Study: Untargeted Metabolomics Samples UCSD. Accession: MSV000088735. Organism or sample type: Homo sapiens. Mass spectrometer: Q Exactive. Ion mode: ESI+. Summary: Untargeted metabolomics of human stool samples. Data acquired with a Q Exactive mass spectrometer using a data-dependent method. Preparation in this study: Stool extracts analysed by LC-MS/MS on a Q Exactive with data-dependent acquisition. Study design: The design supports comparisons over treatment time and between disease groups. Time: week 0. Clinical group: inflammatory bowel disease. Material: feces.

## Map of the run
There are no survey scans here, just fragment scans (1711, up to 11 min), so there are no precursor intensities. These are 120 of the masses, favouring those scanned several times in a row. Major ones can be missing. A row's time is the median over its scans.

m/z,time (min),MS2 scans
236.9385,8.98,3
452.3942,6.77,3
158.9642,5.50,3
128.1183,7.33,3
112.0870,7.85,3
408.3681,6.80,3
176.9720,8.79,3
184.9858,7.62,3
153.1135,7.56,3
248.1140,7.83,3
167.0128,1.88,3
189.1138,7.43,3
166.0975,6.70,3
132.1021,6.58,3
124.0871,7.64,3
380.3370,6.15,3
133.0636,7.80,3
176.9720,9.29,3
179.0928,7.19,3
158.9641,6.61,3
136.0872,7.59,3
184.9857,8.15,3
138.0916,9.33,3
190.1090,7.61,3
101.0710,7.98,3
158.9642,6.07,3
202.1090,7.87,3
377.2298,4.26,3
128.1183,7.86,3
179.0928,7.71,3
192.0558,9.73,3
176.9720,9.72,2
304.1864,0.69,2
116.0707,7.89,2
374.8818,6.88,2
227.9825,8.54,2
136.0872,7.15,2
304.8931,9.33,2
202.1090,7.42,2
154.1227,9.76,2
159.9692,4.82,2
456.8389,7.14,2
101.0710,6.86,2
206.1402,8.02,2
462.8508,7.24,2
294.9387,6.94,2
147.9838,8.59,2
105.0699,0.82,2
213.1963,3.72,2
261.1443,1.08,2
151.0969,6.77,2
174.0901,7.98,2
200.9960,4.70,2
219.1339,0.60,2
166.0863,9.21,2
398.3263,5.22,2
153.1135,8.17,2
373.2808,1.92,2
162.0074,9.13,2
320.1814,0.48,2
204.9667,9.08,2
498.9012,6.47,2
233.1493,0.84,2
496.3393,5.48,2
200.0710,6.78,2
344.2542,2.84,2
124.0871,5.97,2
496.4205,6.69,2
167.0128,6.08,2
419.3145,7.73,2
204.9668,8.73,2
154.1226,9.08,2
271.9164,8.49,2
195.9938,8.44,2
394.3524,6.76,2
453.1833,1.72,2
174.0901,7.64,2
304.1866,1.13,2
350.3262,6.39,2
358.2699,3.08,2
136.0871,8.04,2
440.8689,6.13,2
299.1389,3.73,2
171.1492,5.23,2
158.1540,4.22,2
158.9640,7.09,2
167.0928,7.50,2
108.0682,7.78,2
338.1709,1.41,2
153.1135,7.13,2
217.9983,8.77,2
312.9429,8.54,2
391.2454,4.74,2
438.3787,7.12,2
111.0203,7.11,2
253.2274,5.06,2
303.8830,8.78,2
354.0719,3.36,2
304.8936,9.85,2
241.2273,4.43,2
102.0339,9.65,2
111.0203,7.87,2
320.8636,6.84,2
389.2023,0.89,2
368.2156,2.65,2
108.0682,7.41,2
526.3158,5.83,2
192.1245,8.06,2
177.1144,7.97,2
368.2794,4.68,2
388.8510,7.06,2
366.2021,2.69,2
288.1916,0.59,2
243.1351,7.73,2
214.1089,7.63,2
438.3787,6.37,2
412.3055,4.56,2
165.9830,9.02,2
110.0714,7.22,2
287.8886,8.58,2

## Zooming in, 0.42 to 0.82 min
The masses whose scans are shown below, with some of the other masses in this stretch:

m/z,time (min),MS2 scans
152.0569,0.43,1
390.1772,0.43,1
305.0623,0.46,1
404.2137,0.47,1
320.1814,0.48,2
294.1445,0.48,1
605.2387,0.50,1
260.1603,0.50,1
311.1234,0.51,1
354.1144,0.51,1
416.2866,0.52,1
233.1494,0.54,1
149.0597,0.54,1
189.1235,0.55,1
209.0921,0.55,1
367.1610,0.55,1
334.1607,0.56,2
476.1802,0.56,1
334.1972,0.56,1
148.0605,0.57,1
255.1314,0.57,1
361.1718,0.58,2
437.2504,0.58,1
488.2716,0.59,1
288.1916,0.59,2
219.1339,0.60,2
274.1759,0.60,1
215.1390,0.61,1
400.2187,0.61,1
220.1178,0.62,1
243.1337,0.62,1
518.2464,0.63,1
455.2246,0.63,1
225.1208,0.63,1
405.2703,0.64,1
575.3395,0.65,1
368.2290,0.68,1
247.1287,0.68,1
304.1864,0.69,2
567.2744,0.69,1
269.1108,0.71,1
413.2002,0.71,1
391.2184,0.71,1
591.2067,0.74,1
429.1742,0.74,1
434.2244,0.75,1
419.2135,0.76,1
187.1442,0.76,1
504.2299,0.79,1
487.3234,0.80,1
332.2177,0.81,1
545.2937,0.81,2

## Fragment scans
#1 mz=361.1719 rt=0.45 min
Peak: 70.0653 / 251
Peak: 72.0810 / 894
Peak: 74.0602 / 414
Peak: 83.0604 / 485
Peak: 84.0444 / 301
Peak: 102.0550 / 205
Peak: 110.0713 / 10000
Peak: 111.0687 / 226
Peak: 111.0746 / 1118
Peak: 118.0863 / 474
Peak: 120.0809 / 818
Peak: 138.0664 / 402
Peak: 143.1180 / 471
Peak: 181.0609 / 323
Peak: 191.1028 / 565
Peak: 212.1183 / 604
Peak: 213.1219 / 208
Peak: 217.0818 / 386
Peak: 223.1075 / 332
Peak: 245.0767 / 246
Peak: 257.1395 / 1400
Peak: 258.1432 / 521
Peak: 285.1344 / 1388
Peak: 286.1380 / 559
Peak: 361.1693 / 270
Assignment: Ion formula probably C14H25N4O7+. This scan alone may not settle the call.
Annotated peaks: 361.1693 C14H25N4O7+ (precursor); 212.1183 C13H14N3+; 191.1028 C7H15N2O4+; 143.1180 C7H15N2O+; 138.0664 C6H8N3O+; 120.0809 C8H10N+; 118.0863 C5H12NO2+; 110.0713 C5H8N3+; 83.0604 C4H7N2+; 74.0602 C3H8NO+; 72.0810 C4H10N+

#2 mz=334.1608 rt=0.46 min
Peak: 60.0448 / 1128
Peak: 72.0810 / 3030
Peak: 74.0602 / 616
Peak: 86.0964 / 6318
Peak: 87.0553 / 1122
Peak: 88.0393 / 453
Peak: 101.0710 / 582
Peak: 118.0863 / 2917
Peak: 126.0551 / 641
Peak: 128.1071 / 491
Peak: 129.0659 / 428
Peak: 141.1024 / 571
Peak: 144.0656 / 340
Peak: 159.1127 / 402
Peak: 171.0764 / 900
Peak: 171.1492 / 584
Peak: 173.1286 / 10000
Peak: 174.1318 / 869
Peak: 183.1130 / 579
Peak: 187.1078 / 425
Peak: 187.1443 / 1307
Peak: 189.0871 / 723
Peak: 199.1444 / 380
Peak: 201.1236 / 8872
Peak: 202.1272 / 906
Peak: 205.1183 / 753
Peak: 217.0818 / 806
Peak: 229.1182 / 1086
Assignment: Ion C13H24N3O7+, likely [M+H]+ of C13H23N3O7; structure open.
Annotated peaks: 229.1182 C10H17N2O4+; 217.0818 C8H13N2O5+; 205.1183 C8H17N2O4+; 201.1236 C9H17N2O3+; 189.0871 C7H13N2O4+; 187.1443 C9H19N2O2+; 187.1078 C8H15N2O3+; 183.1130 C9H15N2O2+; 173.1286 C8H17N2O2+; 171.1492 C9H19N2O+; 171.0764 C7H11N2O3+; 159.1127 C7H15N2O2+; 141.1024 C7H13N2O+; 129.0659 C5H9N2O2+; 128.1071 C7H14NO+; 126.0551 C6H8NO2+; 118.0863 C5H12NO2+; 101.0710 C4H9N2O+; 88.0393 C3H6NO2+; 87.0553 C3H7N2O+; 86.0964 C5H12N+; 74.0602 C3H8NO+; 72.0810 C4H10N+; 60.0448 C2H6NO+
Chance of each structure for C13H23N3O7 [M+H]+: Ser-Leu-Asp, CC(C)CC(NC(=O)C(N)CO)C(=O)NC(CC(=O)O)C(=O)O: 0.11; Ser-Ile-Asp, CCC(C)C(NC(=O)C(N)CO)C(=O)NC(CC(=O)O)C(=O)O: 0.03; none of these: 0.86

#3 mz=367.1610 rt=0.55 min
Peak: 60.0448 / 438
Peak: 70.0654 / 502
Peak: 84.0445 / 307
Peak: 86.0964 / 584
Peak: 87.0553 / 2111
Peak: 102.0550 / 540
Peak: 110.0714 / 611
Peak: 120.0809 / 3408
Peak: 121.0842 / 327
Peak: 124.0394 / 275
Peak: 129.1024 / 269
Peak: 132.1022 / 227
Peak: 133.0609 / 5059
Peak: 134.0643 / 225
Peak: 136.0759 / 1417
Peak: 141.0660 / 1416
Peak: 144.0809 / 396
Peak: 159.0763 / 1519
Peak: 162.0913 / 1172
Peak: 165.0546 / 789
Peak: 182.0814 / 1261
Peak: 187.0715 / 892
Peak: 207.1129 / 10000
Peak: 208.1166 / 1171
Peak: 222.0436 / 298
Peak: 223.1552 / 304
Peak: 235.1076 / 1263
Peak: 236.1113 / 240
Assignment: Tentatively Ser-Phe-Asn, NC(=O)CC(NC(=O)C(Cc1ccccc1)NC(=O)C(N)CO)C(=O)O or a related isomer (C16H22N4O6, [M+H]+).
Annotated peaks: 235.1076 C12H15N2O3+; 207.1129 C11H15N2O2+; 187.0715 C7H11N2O4+; 182.0814 C9H12NO3+; 165.0546 C9H9O3+; 162.0913 C10H12NO+; 159.0763 C6H11N2O3+; 141.0660 C6H9N2O2+; 136.0759 C8H10NO+; 133.0609 C4H9N2O3+; 120.0809 C8H10N+; 110.0714 C5H8N3+; 102.0550 C4H8NO2+; 87.0553 C3H7N2O+; 86.0964 C5H12N+; 70.0654 C4H8N+; 60.0448 C2H6NO+

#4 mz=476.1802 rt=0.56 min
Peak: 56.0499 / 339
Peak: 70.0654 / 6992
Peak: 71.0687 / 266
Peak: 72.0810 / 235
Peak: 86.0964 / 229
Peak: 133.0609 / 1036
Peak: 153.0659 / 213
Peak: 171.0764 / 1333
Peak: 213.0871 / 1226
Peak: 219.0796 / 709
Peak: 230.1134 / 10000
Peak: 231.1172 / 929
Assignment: The ion is C18H30N5O8S+.
Annotated peaks: 230.1134 C9H16N3O4+; 213.0871 C9H13N2O4+; 171.0764 C7H11N2O3+; 133.0609 C4H9N2O3+; 70.0654 C4H8N+

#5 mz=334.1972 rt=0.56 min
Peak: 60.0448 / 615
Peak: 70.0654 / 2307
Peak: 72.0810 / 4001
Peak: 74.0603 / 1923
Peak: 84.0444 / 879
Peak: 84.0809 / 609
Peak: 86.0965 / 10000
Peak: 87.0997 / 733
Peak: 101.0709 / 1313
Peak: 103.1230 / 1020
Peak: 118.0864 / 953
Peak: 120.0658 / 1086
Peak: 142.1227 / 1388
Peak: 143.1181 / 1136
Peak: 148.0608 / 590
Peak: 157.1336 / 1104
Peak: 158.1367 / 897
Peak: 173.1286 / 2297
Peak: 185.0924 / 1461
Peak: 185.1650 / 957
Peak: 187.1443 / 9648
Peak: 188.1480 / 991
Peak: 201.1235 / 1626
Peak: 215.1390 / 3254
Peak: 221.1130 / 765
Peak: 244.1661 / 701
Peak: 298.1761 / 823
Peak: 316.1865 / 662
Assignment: Tentatively Leu-Thr-Thr, CC(C)CC(N)C(=O)NC(C(=O)NC(C(=O)O)C(C)O)C(C)O or a related isomer (C14H27N3O6, [M+H]+).
Annotated peaks: 316.1865 C14H26N3O5+; 298.1761 C14H24N3O4+; 244.1661 C11H22N3O3+; 221.1130 C8H17N2O5+; 215.1390 C10H19N2O3+; 201.1235 C9H17N2O3+; 187.1443 C9H19N2O2+; 185.1650 C10H21N2O+; 185.0924 C8H13N2O3+; 173.1286 C8H17N2O2+; 157.1336 C8H17N2O+; 148.0608 C5H10NO4+; 143.1181 C7H15N2O+; 142.1227 C8H16NO+; 120.0658 C4H10NO3+; 118.0864 C5H12NO2+; 103.1230 C5H15N2+; 101.0709 C4H9N2O+; 86.0965 C5H12N+; 84.0809 C5H10N+; 84.0444 C4H6NO+; 74.0603 C3H8NO+; 72.0810 C4H10N+; 70.0654 C4H8N+; 60.0448 C2H6NO+
Chance of each structure for C14H27N3O6 [M+H]+: Leu-Thr-Thr, CC(C)CC(N)C(=O)NC(C(=O)NC(C(=O)O)C(C)O)C(C)O: 0.28; Ile-Thr-Thr, CCC(C)C(N)C(=O)NC(C(=O)NC(C(=O)O)C(C)O)C(C)O: 0.08; none of these: 0.64

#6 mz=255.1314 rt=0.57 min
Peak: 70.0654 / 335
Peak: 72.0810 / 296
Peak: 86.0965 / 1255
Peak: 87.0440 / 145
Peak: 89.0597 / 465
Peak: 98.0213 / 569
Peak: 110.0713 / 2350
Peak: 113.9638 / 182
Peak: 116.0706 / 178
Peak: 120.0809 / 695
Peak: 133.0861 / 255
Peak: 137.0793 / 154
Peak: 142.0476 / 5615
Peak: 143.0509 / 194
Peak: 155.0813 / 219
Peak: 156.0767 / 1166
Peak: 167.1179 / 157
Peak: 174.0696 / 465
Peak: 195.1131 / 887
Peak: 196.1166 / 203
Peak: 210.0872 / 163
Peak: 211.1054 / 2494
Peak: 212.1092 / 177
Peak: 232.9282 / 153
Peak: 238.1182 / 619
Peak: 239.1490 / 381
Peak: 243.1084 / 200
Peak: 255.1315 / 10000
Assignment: Ion C10H20N2NaO4+, likely [M+Na]+ of C10H20N2O4; structure open.
Annotated peaks: 255.1315 C10H20N2NaO4+ (precursor); 211.1054 C8H16N2NaO3+; 195.1131 C10H15N2O2+; 142.0476 C4H9NNaO3+; 133.0861 C6H13O3+; 120.0809 C8H10N+; 98.0213 C2H5NNaO2+; 89.0597 C4H9O2+; 86.0965 C5H12N+; 72.0810 C4H10N+; 70.0654 C4H8N+
Chance of each structure for C10H20N2O4 [M+Na]+: Thr-Ile, CCC(C)C(NC(=O)C(N)C(C)O)C(=O)O: 0.19; Threonylleucine, CC(C)CC(NC(=O)C(N)C(C)O)C(=O)O: 0.10; Ile-Thr, CCC(C)C(N)C(=O)NC(C(=O)O)C(C)O: 0.04; none of these: 0.67

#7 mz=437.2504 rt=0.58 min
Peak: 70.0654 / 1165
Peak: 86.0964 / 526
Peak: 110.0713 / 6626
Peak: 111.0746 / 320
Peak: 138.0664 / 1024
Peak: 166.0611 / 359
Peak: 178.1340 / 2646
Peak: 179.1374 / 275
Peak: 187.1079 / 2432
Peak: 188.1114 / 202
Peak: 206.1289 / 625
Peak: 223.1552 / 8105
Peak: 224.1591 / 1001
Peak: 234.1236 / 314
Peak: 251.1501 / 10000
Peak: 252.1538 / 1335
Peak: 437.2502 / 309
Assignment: Ion C20H33N6O5+, likely [M+H]+ of C20H32N6O5; structure open.
Annotated peaks: 437.2502 C20H33N6O5+ (precursor); 251.1501 C12H19N4O2+; 223.1552 C11H19N4O+; 206.1289 C11H16N3O+; 187.1079 C8H15N2O3+; 178.1340 C10H16N3+; 138.0664 C6H8N3O+; 110.0713 C5H8N3+; 86.0964 C5H12N+; 70.0654 C4H8N+
Chance of each structure for C20H32N6O5 [M+H]+: CCC(C)C(NC(=O)C(N)Cc1cnc[nH]1)C(=O)N1CCCC1C(=O)NC(C)C(=O)O (in silico): 0.09; CC(C)CC(NC(=O)C(N)Cc1cnc[nH]1)C(=O)N1CCCC1C(=O)NC(C)C(=O)O (in silico): 0.04; none of these: 0.87

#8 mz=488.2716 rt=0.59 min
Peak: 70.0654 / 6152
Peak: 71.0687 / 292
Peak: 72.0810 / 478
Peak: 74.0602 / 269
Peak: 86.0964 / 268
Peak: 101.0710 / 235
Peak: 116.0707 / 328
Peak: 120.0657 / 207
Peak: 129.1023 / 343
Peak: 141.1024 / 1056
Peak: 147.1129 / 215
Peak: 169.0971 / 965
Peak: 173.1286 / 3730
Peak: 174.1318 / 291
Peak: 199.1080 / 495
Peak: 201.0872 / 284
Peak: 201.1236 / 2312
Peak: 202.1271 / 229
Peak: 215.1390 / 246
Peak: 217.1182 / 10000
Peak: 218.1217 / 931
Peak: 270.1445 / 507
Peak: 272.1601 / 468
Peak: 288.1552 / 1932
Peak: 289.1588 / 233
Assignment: Ion C21H38N5O8+, likely [M+H]+ of C21H37N5O8; structure open. Likely class: Polypeptides.
Annotated peaks: 288.1552 C12H22N3O5+; 272.1601 C12H22N3O4+; 270.1445 C12H20N3O4+; 217.1182 C9H17N2O4+; 201.1236 C9H17N2O3+; 199.1080 C9H15N2O3+; 173.1286 C8H17N2O2+; 169.0971 C8H13N2O2+; 141.1024 C7H13N2O+; 72.0810 C4H10N+; 70.0654 C4H8N+

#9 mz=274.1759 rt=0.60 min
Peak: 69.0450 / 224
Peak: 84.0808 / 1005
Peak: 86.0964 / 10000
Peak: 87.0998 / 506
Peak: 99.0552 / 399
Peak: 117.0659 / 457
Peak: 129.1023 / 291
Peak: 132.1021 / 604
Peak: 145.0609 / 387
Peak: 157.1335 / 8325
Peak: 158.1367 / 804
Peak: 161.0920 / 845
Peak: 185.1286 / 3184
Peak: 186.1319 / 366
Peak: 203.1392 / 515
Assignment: Ion C12H24N3O4+, likely [M+H]+ of C12H23N3O4; structure open. Likely class: Polypeptides.
Annotated peaks: 203.1392 C9H19N2O3+; 185.1286 C9H17N2O2+; 161.0920 C6H13N2O3+; 157.1335 C8H17N2O+; 132.1021 C6H14NO2+; 117.0659 C4H9N2O2+; 86.0964 C5H12N+; 84.0808 C5H10N+
Chance of each structure for C12H23N3O4 [M+H]+: Ile-Ala-Ala, CCC(C)C(N)C(=O)NC(C)C(=O)NC(C)C(=O)O: 0.13; Leu-Ala-Ala, CC(C)CC(N)C(=O)NC(C)C(=O)NC(C)C(=O)O: 0.07; Ala-Ile-Ala, CCC(C)C(NC(=O)C(C)N)C(=O)NC(C)C(=O)O: 0.05; Ala-Leu-Ala, CC(C)CC(NC(=O)C(C)N)C(=O)NC(C)C(=O)O: 0.03; none of these: 0.72

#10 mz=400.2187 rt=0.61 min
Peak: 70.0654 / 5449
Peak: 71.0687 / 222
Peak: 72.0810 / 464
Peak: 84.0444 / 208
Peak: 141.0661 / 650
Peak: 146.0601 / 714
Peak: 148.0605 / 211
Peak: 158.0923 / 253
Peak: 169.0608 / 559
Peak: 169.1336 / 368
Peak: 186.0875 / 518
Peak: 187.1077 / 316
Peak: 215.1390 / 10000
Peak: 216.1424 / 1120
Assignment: Ion C17H30N5O6+, likely [M+H]+ of C17H29N5O6; structure open.
Annotated peaks: 215.1390 C10H19N2O3+; 186.0875 C7H12N3O3+; 169.0608 C7H9N2O3+; 146.0601 C9H8NO+; 141.0661 C6H9N2O2+; 72.0810 C4H10N+; 70.0654 C4H8N+

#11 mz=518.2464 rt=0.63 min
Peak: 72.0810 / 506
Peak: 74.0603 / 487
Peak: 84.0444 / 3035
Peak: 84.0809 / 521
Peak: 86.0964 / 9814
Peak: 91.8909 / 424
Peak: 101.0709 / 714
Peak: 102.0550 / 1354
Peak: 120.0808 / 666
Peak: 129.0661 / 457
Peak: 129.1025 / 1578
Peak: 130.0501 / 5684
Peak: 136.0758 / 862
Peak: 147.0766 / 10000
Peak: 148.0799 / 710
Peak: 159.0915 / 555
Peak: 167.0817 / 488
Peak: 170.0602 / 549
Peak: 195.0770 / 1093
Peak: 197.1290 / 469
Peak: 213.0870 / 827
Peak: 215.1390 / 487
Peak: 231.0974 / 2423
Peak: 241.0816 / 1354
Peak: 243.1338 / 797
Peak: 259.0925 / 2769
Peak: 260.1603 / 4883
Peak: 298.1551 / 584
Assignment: By mass alone: 159.0915 C10H11N2+, 147.0766 C5H11N2O3+, 136.0758 C8H10NO+, 130.0501 C5H8NO3+, 129.1025 C6H13N2O+, 120.0808 C8H10N+, 102.0550 C4H8NO2+, 101.0709 C4H9N2O+, 86.0964 C5H12N+, 84.0809 C5H10N+, 84.0444 C4H6NO+, 72.0810 C4H10N+.

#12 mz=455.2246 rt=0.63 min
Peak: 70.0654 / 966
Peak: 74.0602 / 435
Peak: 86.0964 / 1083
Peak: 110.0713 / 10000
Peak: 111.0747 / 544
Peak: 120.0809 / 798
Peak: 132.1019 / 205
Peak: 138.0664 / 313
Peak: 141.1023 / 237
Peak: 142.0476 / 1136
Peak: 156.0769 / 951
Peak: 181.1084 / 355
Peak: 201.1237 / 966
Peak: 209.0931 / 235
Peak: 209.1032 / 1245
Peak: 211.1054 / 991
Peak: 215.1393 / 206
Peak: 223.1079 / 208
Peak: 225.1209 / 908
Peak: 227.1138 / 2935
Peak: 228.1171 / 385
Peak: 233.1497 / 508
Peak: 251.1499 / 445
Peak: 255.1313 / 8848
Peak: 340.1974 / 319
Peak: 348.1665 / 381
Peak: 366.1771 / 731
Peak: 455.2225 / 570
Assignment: Ion C19H31N6O7+, likely [M+H]+ of C19H30N6O7; structure open.
Annotated peaks: 455.2225 C19H31N6O7+ (precursor); 366.1771 C16H24N5O5+; 233.1497 C10H21N2O4+; 227.1138 C9H15N4O3+; 209.1032 C9H13N4O2+; 201.1237 C9H17N2O3+; 156.0769 C6H10N3O2+; 142.0476 C4H6N4O2+•; 120.0809 C8H10N+; 110.0713 C5H8N3+; 86.0964 C5H12N+; 74.0602 C3H8NO+; 70.0654 C4H8N+
Chance of each structure for C19H30N6O7 [M+H]+: CC(C)CC(NC(=O)C(N)CC(=O)O)C(=O)NC(Cc1cnc[nH]1)C(=O)NC(C)C(=O)O (in silico): 0.09; CCC(C)C(NC(=O)C(N)CC(=O)O)C(=O)NC(Cc1cnc[nH]1)C(=O)NC(C)C(=O)O (in silico): 0.06; none of these: 0.85

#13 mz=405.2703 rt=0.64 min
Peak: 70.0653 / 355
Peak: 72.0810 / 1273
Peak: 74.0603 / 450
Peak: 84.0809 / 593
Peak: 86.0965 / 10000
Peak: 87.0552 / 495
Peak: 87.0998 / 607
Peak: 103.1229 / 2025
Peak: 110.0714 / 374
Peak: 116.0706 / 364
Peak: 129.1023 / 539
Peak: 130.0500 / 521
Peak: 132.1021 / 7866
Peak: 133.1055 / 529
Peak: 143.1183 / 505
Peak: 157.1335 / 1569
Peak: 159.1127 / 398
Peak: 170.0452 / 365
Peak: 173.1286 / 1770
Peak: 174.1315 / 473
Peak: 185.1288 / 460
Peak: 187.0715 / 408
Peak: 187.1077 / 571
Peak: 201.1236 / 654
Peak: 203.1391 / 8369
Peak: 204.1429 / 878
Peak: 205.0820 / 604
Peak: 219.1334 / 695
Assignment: The ion is C18H37N4O6+.
Annotated peaks: 219.1334 C9H19N2O4+; 205.0820 C7H13N2O5+; 203.1391 C9H19N2O3+; 201.1236 C9H17N2O3+; 187.1077 C8H15N2O3+; 187.0715 C7H11N2O4+; 185.1288 C9H17N2O2+; 173.1286 C8H17N2O2+; 157.1335 C8H17N2O+; 143.1183 C7H15N2O+; 132.1021 C6H14NO2+; 130.0500 C5H8NO3+; 129.1023 C6H13N2O+; 103.1229 C5H15N2+; 87.0552 C3H7N2O+; 86.0965 C5H12N+; 84.0809 C5H10N+; 74.0603 C3H8NO+; 72.0810 C4H10N+

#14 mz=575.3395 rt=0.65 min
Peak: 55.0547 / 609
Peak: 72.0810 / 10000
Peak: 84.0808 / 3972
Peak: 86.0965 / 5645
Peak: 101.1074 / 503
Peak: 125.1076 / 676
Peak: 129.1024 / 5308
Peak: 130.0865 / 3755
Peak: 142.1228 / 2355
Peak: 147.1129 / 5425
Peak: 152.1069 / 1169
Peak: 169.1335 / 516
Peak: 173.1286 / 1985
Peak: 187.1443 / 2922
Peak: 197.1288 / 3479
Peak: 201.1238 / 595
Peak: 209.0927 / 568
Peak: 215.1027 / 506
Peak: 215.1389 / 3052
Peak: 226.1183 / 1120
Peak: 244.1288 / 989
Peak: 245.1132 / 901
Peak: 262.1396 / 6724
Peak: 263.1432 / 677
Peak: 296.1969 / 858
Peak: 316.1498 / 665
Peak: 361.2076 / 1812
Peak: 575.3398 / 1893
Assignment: Ion C25H47N6O9+, likely [M+H]+ of C25H46N6O9; structure open.
Annotated peaks: 575.3398 C25H47N6O9+ (precursor); 361.2076 C15H29N4O6+; 316.1498 C13H22N3O6+; 296.1969 C15H26N3O3+; 262.1396 C10H20N3O5+; 245.1132 C10H17N2O5+; 244.1288 C10H18N3O4+; 226.1183 C10H16N3O3+; 215.1389 C10H19N2O3+; 215.1027 C9H15N2O4+; 209.0927 C10H13N2O3+; 201.1238 C9H17N2O3+; 197.1288 C10H17N2O2+; 187.1443 C9H19N2O2+; 173.1286 C8H17N2O2+; 169.1335 C9H17N2O+; 152.1069 C9H14NO+; 147.1129 C6H15N2O2+; 142.1228 C8H16NO+; 130.0865 C6H12NO2+; 129.1024 C6H13N2O+; 125.1076 C7H13N2+; 101.1074 C5H13N2+; 86.0965 C5H12N+; 84.0808 C5H10N+; 72.0810 C4H10N+; 55.0547 C4H7+

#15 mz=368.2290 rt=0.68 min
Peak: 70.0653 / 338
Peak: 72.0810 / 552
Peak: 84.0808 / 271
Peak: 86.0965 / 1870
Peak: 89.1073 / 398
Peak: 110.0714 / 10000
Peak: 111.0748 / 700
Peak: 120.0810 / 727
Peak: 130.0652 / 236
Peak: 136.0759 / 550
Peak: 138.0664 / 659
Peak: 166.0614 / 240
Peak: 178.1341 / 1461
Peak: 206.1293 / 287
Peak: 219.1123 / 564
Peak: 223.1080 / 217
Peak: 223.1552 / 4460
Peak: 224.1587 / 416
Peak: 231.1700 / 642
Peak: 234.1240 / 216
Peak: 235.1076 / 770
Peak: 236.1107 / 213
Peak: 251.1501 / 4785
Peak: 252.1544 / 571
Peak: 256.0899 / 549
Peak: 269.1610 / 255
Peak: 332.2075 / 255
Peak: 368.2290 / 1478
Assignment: Tentatively CC(C)CC(NC(=O)C(N)Cc1cnc[nH]1)C(=O)NC(C(=O)O)C(C)C or a related isomer (C17H29N5O4, [M+H]+).
Annotated peaks: 368.2290 C17H30N5O4+ (precursor); 251.1501 C12H19N4O2+; 235.1076 C12H15N2O3+; 231.1700 C11H23N2O3+; 223.1552 C11H19N4O+; 219.1123 C12H15N2O2+; 178.1341 C10H16N3+; 138.0664 C6H8N3O+; 136.0759 C8H10NO+; 120.0810 C8H10N+; 110.0714 C5H8N3+; 86.0965 C5H12N+; 72.0810 C4H10N+

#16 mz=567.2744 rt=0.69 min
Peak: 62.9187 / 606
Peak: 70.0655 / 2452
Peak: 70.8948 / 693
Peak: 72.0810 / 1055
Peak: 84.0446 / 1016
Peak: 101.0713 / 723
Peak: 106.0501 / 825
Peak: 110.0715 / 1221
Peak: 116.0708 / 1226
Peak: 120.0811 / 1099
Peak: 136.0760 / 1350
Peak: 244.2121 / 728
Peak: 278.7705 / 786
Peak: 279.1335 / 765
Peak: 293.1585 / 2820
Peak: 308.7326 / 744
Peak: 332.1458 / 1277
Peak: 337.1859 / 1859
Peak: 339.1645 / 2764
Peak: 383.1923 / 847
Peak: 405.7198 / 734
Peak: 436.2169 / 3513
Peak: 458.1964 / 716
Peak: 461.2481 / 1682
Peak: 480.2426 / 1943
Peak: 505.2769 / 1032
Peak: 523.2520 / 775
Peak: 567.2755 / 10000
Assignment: Ion C23H40N6NaO9+, likely [M+Na]+ of C23H40N6O9; structure open. Another ion of the same compound would help confirm this.
Annotated peaks: 567.2755 C23H40N6NaO9+ (precursor); 480.2426 C20H35N5NaO7+; 436.2169 C18H31N5NaO6+; 383.1923 C17H27N4O6+; 337.1859 C15H29O8+; 332.1458 C13H22N3O7+; 293.1585 C12H22N4NaO3+; 136.0760 C8H10NO+; 120.0811 C8H10N+; 116.0708 C5H10NO2+; 110.0715 C5H8N3+; 106.0501 C3H8NO3+; 101.0713 C4H9N2O+; 84.0446 C4H6NO+; 72.0810 C4H10N+; 70.0655 C4H8N+

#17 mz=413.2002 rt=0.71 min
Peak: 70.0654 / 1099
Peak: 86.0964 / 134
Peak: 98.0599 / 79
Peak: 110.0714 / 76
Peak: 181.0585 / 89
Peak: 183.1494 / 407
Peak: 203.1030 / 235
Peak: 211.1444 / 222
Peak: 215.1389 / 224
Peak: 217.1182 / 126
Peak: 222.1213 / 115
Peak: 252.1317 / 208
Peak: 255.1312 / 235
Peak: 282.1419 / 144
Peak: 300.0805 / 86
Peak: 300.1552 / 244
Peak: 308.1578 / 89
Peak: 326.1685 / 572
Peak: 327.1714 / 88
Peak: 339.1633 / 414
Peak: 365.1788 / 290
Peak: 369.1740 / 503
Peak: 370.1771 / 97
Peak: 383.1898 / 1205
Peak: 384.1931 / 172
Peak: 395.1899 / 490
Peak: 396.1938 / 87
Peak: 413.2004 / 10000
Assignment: Ion C16H30N4NaO7+, likely [M+Na]+ of C16H30N4O7; structure open.
Annotated peaks: 413.2004 C16H30N4NaO7+ (precursor); 395.1899 C16H28N4NaO6+; 383.1898 C15H28N4NaO6+; 369.1740 C14H26N4NaO6+; 365.1788 C15H26N4NaO5+; 339.1633 C13H24N4NaO5+; 326.1685 C13H25N3NaO5+; 308.1578 C13H23N3NaO4+; 300.1552 C13H22N3O5+; 300.0805 C9H15N3NaO7+; 282.1419 C11H21N3NaO4+; 255.1312 C10H20N2NaO4+; 252.1317 C10H19N3NaO3+; 222.1213 C9H17N3NaO2+; 217.1182 C9H17N2O4+; 215.1389 C10H19N2O3+; 211.1444 C11H19N2O2+; 203.1030 C8H15N2O4+; 183.1494 C10H19N2O+; 181.0585 C6H10N2NaO3+; 110.0714 C5H8N3+; 98.0599 C5H8NO+; 86.0964 C5H12N+; 70.0654 C4H8N+

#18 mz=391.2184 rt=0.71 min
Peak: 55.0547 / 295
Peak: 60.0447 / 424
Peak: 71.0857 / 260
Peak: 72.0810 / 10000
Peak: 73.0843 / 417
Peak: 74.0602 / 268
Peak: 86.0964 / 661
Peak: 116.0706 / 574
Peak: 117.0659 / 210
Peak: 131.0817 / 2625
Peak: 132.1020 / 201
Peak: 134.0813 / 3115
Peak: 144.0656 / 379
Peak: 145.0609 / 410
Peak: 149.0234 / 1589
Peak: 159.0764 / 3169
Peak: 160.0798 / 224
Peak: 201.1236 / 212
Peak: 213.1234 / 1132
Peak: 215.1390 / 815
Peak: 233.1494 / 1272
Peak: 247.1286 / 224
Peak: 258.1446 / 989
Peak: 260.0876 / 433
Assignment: Comes out with scan 17, and the two masses fit one molecule, C16H30N4O7, as [M+Na]+ there and [M+H]+ here. The ion is then C16H31N4O7+.
Annotated peaks: 260.0876 C9H14N3O6+; 258.1446 C11H20N3O4+; 233.1494 C10H21N2O4+; 215.1390 C10H19N2O3+; 213.1234 C10H17N2O3+; 159.0764 C6H11N2O3+; 149.0234 C8H5O3+; 145.0609 C5H9N2O3+; 134.0813 C5H12NO3+; 131.0817 C5H11N2O2+; 116.0706 C5H10NO2+; 86.0964 C5H12N+; 72.0810 C4H10N+; 60.0447 C2H6NO+

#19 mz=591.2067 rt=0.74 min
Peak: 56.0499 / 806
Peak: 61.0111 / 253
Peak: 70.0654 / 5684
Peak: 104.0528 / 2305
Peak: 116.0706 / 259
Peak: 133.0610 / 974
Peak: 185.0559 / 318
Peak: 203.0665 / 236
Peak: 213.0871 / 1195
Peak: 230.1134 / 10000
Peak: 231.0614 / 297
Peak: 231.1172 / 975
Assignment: The ion is C22H35N6O11S+.
Annotated peaks: 230.1134 C9H16N3O4+; 213.0871 C9H13N2O4+; 133.0610 C4H9N2O3+; 104.0528 C4H10NS+; 70.0654 C4H8N+; 56.0499 C3H6N+

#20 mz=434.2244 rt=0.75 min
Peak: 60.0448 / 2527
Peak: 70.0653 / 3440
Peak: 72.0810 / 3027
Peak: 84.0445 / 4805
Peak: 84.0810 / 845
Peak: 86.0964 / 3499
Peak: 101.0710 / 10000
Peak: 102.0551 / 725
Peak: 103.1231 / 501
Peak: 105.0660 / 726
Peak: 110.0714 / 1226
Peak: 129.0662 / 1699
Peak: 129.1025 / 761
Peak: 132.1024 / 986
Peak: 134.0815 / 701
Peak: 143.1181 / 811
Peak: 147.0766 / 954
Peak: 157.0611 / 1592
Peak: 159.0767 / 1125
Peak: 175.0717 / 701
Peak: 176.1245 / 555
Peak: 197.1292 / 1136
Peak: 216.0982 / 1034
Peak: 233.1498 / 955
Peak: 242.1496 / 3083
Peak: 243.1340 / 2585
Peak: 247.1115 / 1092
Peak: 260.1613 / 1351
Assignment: Ion C17H32N5O8+, likely [M+H]+ of C17H31N5O8; structure open.
Annotated peaks: 260.1613 C11H22N3O4+; 243.1340 C11H19N2O4+; 242.1496 C11H20N3O3+; 233.1498 C10H21N2O4+; 216.0982 C8H14N3O4+; 197.1292 C10H17N2O2+; 175.0717 C6H11N2O4+; 159.0767 C6H11N2O3+; 157.0611 C6H9N2O3+; 147.0766 C5H11N2O3+; 143.1181 C7H15N2O+; 134.0815 C5H12NO3+; 132.1024 C6H14NO2+; 129.1025 C6H13N2O+; 129.0662 C5H9N2O2+; 110.0714 C5H8N3+; 105.0660 C3H9N2O2+; 103.1231 C5H15N2+; 102.0551 C4H8NO2+; 101.0710 C4H9N2O+; 86.0964 C5H12N+; 84.0810 C5H10N+; 84.0445 C4H6NO+; 72.0810 C4H10N+; 70.0653 C4H8N+; 60.0448 C2H6NO+

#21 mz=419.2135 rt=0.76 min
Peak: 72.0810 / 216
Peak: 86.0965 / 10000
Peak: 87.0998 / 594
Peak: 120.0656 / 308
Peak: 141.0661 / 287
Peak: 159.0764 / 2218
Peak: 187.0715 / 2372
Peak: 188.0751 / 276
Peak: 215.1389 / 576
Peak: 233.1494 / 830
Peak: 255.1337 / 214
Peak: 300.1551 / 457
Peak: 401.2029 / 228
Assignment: Ion C17H31N4O8+, likely [M+H]+ of C17H30N4O8; structure open.
Annotated peaks: 300.1551 C13H22N3O5+; 233.1494 C10H21N2O4+; 215.1389 C10H19N2O3+; 187.0715 C7H11N2O4+; 159.0764 C6H11N2O3+; 86.0965 C5H12N+

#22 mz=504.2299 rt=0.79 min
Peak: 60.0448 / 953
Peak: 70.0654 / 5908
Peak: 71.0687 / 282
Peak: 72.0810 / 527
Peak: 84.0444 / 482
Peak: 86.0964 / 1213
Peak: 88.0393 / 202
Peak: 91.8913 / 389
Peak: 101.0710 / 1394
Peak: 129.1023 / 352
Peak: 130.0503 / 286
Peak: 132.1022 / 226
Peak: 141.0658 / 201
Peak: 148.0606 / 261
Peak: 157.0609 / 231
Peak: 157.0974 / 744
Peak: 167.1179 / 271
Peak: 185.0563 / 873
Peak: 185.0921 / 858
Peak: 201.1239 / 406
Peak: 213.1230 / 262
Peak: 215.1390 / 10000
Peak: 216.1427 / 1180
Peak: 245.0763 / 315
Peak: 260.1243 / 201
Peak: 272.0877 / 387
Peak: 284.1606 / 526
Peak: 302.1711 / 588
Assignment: Ion C20H34N5O10+, likely [M+H]+ of C20H33N5O10; structure open. Likely class: Polypeptides.
Annotated peaks: 302.1711 C13H24N3O5+; 284.1606 C13H22N3O4+; 215.1390 C10H19N2O3+; 201.1239 C9H17N2O3+; 185.0921 C8H13N2O3+; 185.0563 C7H9N2O4+; 157.0974 C7H13N2O2+; 101.0710 C4H9N2O+; 86.0964 C5H12N+; 84.0444 C4H6NO+; 72.0810 C4H10N+; 70.0654 C4H8N+; 60.0448 C2H6NO+
Chance of each structure for C20H33N5O10 [M+H]+: CC(C)C(NC(=O)C1CCCN1C(=O)C(CO)NC(=O)C(CC(=O)O)NC(=O)C(N)CO)C(=O)O (in silico): 0.19; none of these: 0.81

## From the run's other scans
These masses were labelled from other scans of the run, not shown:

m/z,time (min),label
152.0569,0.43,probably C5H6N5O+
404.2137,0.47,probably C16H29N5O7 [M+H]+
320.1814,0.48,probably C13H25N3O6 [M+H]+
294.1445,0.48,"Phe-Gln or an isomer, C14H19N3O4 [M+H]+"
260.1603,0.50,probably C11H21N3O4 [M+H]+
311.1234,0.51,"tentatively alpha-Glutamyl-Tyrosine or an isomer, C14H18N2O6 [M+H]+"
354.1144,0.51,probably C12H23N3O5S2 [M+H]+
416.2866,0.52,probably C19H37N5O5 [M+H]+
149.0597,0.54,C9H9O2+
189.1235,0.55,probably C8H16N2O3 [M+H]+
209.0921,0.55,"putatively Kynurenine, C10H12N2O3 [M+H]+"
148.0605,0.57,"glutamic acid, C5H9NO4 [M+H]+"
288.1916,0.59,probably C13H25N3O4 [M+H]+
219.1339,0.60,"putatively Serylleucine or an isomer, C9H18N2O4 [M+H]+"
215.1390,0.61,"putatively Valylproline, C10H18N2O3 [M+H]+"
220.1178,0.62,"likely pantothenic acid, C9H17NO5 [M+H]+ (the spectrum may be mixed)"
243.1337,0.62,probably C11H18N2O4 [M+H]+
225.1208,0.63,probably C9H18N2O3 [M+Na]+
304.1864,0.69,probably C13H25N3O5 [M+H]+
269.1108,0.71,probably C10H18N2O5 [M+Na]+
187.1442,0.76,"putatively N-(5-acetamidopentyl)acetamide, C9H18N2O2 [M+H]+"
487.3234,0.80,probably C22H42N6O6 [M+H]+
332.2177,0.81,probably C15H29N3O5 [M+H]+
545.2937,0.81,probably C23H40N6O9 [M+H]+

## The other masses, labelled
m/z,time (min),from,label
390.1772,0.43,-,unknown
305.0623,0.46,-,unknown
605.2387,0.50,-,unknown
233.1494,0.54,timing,probably [M+H]+ of the molecule that gives 255.1314 (C10H20N2O4)
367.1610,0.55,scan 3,"tentatively Ser-Phe-Asn or an isomer, C16H22N4O6 [M+H]+"
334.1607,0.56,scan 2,probably C13H23N3O7 [M+H]+
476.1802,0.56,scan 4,C18H30N5O8S+
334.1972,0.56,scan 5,"tentatively Leu-Thr-Thr or an isomer, C14H27N3O6 [M+H]+"
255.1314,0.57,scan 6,probably C10H20N2O4 [M+Na]+
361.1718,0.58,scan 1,tentatively C14H25N4O7+
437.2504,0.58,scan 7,probably C20H32N6O5 [M+H]+
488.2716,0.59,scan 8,probably C21H37N5O8 [M+H]+
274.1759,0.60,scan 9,probably C12H23N3O4 [M+H]+
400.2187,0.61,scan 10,probably C17H29N5O6 [M+H]+
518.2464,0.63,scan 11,unknown
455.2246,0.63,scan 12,probably C19H30N6O7 [M+H]+
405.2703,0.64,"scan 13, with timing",probably [2M+H]+ of the molecule that gives 225.1208 (C9H18N2O3)
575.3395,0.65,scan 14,probably C25H46N6O9 [M+H]+
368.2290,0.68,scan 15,"tentatively CC(C)CC(NC(=O)C(N)Cc1cnc[nH]1)C(=O)NC(C(=O)O)C(C)C or an isomer, C17H29N5O4 [M+H]+"
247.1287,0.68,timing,probably [M+H]+ of the molecule that gives 269.1108 (C10H18N2O5)
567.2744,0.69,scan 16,probably C23H40N6O9 [M+Na]+
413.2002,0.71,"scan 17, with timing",probably [M+Na]+ of the molecule that gives 391.2184 (C16H30N4O7)
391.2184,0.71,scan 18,probably C16H30N4O7 [M+H]+
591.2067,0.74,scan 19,C22H35N6O11S+
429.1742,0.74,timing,probably [M+K]+ of the molecule that gives 391.2184 (C16H30N4O7)
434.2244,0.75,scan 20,probably C17H31N5O8 [M+H]+
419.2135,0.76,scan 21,probably C17H30N4O8 [M+H]+
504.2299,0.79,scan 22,probably C20H33N5O10 [M+H]+

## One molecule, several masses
- At 0.57 min, 2 masses probably come from one molecule, C10H20N2O4: 255.1314 [M+Na]+ and 233.1494 [M+H]+.
- At 0.63 min, 2 masses probably come from one molecule, C9H18N2O3: 225.1208 [M+Na]+ and 405.2703 [2M+H]+.
- At 0.71 min, 2 masses probably come from one molecule, C10H18N2O5: 269.1108 [M+Na]+ and 247.1287 [M+H]+.
- At 0.71 min, 3 masses probably come from one molecule, C16H30N4O7: 391.2184 [M+H]+, 413.2002 [M+Na]+ and 429.1742 [M+K]+.